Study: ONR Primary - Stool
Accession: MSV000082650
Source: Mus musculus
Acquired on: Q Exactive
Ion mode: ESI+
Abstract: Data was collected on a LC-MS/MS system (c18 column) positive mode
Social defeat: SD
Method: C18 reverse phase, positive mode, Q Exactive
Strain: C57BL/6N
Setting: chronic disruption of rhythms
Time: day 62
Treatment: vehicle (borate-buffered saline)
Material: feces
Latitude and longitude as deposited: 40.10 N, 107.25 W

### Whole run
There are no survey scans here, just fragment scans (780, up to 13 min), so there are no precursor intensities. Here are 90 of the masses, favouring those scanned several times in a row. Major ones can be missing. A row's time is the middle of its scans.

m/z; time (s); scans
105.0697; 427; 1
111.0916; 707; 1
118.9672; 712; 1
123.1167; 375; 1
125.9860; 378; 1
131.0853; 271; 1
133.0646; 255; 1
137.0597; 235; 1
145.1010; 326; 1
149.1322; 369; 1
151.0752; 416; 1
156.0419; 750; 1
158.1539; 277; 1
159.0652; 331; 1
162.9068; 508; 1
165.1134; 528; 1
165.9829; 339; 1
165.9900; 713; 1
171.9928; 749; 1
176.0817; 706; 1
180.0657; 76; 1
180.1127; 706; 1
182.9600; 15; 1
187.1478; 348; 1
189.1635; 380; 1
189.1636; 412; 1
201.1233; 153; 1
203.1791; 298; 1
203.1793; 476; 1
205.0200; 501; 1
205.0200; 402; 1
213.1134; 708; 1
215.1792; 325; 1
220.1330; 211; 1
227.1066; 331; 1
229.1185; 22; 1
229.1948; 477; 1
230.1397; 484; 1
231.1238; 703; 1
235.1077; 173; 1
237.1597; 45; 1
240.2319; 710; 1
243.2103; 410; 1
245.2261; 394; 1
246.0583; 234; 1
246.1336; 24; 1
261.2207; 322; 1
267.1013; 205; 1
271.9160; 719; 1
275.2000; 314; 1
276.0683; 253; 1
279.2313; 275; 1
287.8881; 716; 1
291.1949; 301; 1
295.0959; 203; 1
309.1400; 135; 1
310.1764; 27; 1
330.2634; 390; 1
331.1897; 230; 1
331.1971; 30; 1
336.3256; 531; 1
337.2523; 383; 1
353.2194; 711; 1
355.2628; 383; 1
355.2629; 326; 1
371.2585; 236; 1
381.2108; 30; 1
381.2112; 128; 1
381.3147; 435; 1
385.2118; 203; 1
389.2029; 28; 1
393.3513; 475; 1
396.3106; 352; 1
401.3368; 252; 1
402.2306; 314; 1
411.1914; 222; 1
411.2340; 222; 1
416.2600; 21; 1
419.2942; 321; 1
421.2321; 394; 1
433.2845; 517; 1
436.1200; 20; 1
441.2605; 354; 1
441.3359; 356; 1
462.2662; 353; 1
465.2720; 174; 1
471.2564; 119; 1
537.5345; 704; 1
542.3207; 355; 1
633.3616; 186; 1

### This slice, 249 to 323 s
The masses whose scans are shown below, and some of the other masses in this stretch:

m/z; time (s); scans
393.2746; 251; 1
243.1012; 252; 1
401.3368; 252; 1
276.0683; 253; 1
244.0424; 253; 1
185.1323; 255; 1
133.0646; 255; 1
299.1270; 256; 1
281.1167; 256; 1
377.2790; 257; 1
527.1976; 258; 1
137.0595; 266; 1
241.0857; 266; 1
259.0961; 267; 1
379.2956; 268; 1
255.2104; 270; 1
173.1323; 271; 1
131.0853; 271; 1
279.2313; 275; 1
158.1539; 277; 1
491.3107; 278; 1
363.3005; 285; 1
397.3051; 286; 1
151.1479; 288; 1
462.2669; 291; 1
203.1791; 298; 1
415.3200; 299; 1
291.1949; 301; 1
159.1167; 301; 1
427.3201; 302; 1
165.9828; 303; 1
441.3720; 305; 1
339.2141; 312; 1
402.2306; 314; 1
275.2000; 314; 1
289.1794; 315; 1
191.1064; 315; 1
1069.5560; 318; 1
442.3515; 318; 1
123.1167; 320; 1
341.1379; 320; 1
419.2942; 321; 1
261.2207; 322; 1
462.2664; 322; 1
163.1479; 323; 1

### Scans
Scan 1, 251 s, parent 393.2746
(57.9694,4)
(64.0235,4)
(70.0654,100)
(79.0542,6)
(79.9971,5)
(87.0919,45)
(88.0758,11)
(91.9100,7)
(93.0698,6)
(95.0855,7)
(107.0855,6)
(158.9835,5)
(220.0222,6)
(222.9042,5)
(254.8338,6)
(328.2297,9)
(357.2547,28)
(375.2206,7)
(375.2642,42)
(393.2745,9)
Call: Fragments: 375.2642 C22H35N2O3+, 357.2547 C22H33N2O2+, 87.0919 C4H11N2+, 70.0654 C4H8N+. C22H37N2O4+; most likely C22H36N2O4 as [M+H]+. No structure assigned.

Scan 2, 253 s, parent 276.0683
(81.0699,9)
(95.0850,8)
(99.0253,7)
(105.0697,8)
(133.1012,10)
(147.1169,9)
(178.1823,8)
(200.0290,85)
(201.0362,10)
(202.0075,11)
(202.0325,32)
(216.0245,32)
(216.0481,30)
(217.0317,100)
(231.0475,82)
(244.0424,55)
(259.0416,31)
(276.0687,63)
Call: Fragment formulas: 244.0424 C13H10NO2S+, 231.0475 C13H11O2S+, 217.0317 C12H9O2S+, 202.0325 C11H8NOS+. The ion is C14H14NO3S+.

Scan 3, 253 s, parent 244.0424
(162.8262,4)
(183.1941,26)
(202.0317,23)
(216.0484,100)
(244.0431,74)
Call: Assigned product ions: 216.0484 C12H10NOS+, 202.0317 C11H8NOS+. The ion is C13H10NO2S+.

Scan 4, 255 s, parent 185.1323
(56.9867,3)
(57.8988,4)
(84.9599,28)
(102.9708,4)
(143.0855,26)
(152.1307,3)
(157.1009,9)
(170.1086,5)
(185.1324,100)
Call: Precursor loses C2H4 to 157.1009, C3H6 to 143.0855. Tentative composition C14H17+.

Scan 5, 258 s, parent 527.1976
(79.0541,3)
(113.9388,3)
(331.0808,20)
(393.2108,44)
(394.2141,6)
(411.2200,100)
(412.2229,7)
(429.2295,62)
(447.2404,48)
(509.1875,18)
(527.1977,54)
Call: Peaks explained: 509.1875 C24H26FN8O2S+, 447.2404 C24H28FN8+, 331.0808 C18H16FO3S+. Level 4: C24H28FN8O3S+.

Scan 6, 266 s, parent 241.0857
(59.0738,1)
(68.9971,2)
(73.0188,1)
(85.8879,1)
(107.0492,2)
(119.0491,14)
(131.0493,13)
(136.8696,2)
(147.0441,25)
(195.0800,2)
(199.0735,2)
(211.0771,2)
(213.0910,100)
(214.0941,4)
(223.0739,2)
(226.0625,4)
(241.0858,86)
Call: The ion is C15H13O3+.
Chance of each structure:
  Phenoxodiol, Oc1ccc(C2=Cc3ccc(O)cc3OC2)cc1 as [M+H]+, p=0.23
  2,2-bis(4-hydroxyphenyl)propanoic acid, CC(C(=O)O)(c1ccc(O)cc1)c1ccc(O)cc1 as [M+H-H2O]+, p=0.10
  C=C(C(=O)c1ccc(O)cc1)c1ccc(O)cc1 as [M+H]+ (in silico), p=0.07
  O-Desmethylangolensin, CC(C(=O)c1ccc(O)cc1O)c1ccc(O)cc1 as [M+H-H2O]+, p=0.06
  not listed, p=0.54

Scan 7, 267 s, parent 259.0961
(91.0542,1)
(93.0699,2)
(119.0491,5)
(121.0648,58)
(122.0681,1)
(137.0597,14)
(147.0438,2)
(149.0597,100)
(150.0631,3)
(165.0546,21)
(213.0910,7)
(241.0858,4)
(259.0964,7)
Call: [M+H]+ of C15H14O4: O-Desmethylangolensin, CC(C(=O)c1ccc(O)cc1O)c1ccc(O)cc1. Likely class: Stilbenes.
Chance of each structure for C15H14O4 [M+H]+:
  O-Desmethylangolensin, CC(C(=O)c1ccc(O)cc1O)c1ccc(O)cc1, p=0.97
  not listed, p=0.03

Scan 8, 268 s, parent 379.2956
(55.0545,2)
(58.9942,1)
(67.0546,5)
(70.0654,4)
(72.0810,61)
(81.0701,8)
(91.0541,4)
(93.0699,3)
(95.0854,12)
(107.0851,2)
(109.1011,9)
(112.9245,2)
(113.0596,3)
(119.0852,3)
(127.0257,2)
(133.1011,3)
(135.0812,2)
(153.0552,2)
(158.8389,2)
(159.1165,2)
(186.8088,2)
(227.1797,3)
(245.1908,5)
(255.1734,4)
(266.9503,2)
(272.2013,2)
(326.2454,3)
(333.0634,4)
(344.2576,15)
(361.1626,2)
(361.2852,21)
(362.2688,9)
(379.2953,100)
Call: C22H39N2O3+; most likely C22H38N2O3 as [M+H]+. No structure assigned.

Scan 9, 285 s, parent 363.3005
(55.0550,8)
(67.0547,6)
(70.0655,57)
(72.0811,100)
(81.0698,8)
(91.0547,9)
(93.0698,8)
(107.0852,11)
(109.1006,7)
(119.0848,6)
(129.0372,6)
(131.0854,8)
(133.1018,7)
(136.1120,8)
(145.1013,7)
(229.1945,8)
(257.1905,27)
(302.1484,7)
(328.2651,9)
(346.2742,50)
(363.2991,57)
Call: Tentative composition C22H39N2O2+.

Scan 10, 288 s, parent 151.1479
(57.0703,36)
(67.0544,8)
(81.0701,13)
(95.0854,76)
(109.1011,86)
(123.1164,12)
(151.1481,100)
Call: Assigned product ions: 109.1011 C8H13+, 95.0854 C7H11+, 57.0703 C4H9+. The ion is C11H19+.

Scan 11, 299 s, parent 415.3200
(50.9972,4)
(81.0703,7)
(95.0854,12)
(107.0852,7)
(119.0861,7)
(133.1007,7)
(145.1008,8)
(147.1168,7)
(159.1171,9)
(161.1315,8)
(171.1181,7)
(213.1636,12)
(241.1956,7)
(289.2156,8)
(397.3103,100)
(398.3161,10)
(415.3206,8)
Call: The ion is C27H43O3+. Likely class: Steroids and steroid derivatives.

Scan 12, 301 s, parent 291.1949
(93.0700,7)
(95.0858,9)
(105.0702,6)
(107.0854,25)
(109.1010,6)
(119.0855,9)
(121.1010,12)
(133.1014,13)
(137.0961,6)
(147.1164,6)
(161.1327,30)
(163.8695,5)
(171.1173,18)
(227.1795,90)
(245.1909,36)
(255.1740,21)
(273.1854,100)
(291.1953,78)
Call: Assigned ions: 273.1854 C18H25O2+, 245.1909 C17H25O+, 227.1795 C17H23+, 161.1327 C12H17+. C18H27O3+; most likely C18H26O3 as [M+H]+. No structure assigned.

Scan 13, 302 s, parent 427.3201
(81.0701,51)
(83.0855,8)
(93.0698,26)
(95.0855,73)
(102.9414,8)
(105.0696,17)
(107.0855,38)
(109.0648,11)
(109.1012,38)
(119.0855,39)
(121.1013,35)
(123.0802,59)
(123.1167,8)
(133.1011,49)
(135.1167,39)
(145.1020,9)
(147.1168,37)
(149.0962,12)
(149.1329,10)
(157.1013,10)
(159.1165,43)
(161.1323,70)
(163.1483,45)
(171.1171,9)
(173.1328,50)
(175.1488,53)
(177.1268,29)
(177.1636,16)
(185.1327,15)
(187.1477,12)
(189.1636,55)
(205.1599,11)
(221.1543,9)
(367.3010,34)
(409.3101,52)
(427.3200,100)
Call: Assigned product ions: 161.1323 C12H17+, 95.0855 C7H11+. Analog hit: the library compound | COC(=O)C1(C)CCC2(C)CCC3(C)C(=C2C1)CC(=O)C1C2(C)CCC(=O)C(C)(C)C2CCC13C | [M+H]+ | delta -56.0262 | -C3H4O. Formula C28H42O3, [M+H]+. The scaffold is a hypothesis.

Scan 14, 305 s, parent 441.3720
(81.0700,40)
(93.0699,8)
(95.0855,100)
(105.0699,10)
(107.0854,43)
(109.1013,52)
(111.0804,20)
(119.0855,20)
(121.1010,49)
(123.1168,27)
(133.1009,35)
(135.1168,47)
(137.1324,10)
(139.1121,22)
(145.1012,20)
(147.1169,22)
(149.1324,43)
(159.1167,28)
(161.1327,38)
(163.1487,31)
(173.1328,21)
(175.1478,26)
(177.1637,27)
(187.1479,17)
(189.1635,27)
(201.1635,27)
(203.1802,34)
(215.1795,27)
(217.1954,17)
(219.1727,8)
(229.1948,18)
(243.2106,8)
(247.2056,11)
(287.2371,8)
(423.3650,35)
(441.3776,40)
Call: The ion is C30H49O2+. Likely class: Prenol lipids.

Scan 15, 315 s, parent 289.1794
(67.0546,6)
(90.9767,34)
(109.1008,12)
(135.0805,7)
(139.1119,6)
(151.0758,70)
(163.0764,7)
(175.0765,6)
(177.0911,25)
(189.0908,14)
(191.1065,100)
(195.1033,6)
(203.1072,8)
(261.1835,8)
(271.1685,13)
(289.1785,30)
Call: Precursor loses H2O to 271.1685. C18H25O3+; most likely C18H24O3 as [M+H]+. No structure assigned.

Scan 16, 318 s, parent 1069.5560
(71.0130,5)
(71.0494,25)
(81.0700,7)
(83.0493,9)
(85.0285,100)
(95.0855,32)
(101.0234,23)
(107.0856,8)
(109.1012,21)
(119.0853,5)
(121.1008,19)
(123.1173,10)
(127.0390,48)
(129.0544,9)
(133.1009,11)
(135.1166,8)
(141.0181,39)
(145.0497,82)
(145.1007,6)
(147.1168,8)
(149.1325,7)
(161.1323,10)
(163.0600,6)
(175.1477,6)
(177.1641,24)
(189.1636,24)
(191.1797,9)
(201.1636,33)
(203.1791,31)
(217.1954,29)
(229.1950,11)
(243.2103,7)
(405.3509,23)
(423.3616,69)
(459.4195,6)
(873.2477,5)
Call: Likely Soyasaponin bg, CC1=C(O)C(=O)CC(OC2CC(C)(C)CC3C4=CCC5C6(C)CCC(OC7OC(C(=O)O)C(O)C(O)C7OC7OC(CO)C(O)C(O)C7OC7OC(C)C(O)C(O)C7O)C(C)(CO)C6CCC5(C)C4(C)CCC23C)O1 or a close isomer (C54H84O21, [M+H]+).
Chance of each structure:
  Soyasaponin bg, CC1=C(O)C(=O)CC(OC2CC(C)(C)CC3C4=CCC5C6(C)CCC(OC7OC(C(=O)O)C(O)C(O)C7OC7OC(CO)C(O)C(O)C7OC7OC(C)C(O)C(O)C7O)C(C)(CO)C6CCC5(C)C4(C)CCC23C)O1 as [M+H]+, p=0.21
  Primulic acid, CC1OC(OC2C(OC3CCC4(C)C(CCC5(C)C4CC=C4C6CC(C)(C)CCC6(CO)C(O)CC45C)C3(C)C)OC(C(=O)O)C(OC3OC(COC4OC(CO)C(O)C(O)C4O)C(O)C(O)C3O)C2O)C(O)C(O)C1O as [M+H-2H2O]+, p=0.03
  not listed, p=0.76

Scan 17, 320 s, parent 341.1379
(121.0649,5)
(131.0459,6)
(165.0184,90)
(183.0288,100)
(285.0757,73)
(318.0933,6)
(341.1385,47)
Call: The ion is C20H21O5+. Likely class: Flavonoids.

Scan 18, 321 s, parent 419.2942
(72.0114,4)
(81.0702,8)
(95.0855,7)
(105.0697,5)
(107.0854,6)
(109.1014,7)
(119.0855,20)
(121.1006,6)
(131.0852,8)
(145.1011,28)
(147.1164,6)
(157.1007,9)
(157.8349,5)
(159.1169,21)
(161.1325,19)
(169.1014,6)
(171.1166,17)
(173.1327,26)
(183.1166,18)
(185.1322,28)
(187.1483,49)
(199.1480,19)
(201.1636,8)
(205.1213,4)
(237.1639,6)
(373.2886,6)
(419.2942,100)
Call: Fragments: 187.1483 C14H19+, 185.1322 C14H17+, 145.1011 C11H13+. The ion is C29H39O2+.

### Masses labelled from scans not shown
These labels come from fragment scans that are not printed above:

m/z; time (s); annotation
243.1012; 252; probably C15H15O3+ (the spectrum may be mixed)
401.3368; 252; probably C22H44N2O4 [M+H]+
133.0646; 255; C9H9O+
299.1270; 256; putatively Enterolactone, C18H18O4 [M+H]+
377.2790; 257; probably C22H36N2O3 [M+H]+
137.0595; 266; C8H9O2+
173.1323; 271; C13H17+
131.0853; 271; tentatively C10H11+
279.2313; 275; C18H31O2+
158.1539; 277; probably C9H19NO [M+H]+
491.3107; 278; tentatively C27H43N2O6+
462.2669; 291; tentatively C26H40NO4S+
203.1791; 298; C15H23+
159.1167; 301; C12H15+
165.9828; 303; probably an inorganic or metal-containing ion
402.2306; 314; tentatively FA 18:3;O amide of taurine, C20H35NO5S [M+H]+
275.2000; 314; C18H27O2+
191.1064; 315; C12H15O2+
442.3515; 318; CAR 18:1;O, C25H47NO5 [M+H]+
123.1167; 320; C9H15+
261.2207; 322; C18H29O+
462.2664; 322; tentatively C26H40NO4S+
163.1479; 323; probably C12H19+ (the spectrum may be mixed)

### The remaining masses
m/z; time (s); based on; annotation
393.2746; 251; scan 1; probably C22H36N2O4 [M+H]+
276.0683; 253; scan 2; C14H14NO3S+
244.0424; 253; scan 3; C13H10NO2S+
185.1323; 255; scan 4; tentatively C14H17+
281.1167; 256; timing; probably [M+H-H2O]+ of the molecule that gives 299.1270 (putatively Enterolactone)
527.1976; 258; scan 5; C24H28FN8O3S+
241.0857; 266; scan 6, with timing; probably [M+H-H2O]+ of the molecule that gives 259.0961 (O-Desmethylangolensin)
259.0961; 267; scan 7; O-Desmethylangolensin, C15H14O4 [M+H]+
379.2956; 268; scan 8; probably C22H38N2O3 [M+H]+
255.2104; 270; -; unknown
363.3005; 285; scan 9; tentatively C22H39N2O2+
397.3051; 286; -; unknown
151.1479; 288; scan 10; C11H19+
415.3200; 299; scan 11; C27H43O3+
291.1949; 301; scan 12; probably C18H26O3 [M+H]+
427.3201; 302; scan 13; probably C28H42O3 [M+H]+
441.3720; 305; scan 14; C30H49O2+
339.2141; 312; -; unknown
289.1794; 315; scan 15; probably C18H24O3 [M+H]+
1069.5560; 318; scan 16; likely Soyasaponin bg or an isomer, C54H84O21 [M+H]+
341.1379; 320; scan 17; C20H21O5+
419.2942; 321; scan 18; C29H39O2+

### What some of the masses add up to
- At 256 s, 2 masses probably come from one molecule, putatively Enterolactone (C18H18O4): 299.1270 [M+H]+ and 281.1167 [M+H-H2O]+.
- At 267 s, 2 masses probably come from one molecule, O-Desmethylangolensin (C15H14O4): 259.0961 [M+H]+ and 241.0857 [M+H-H2O]+.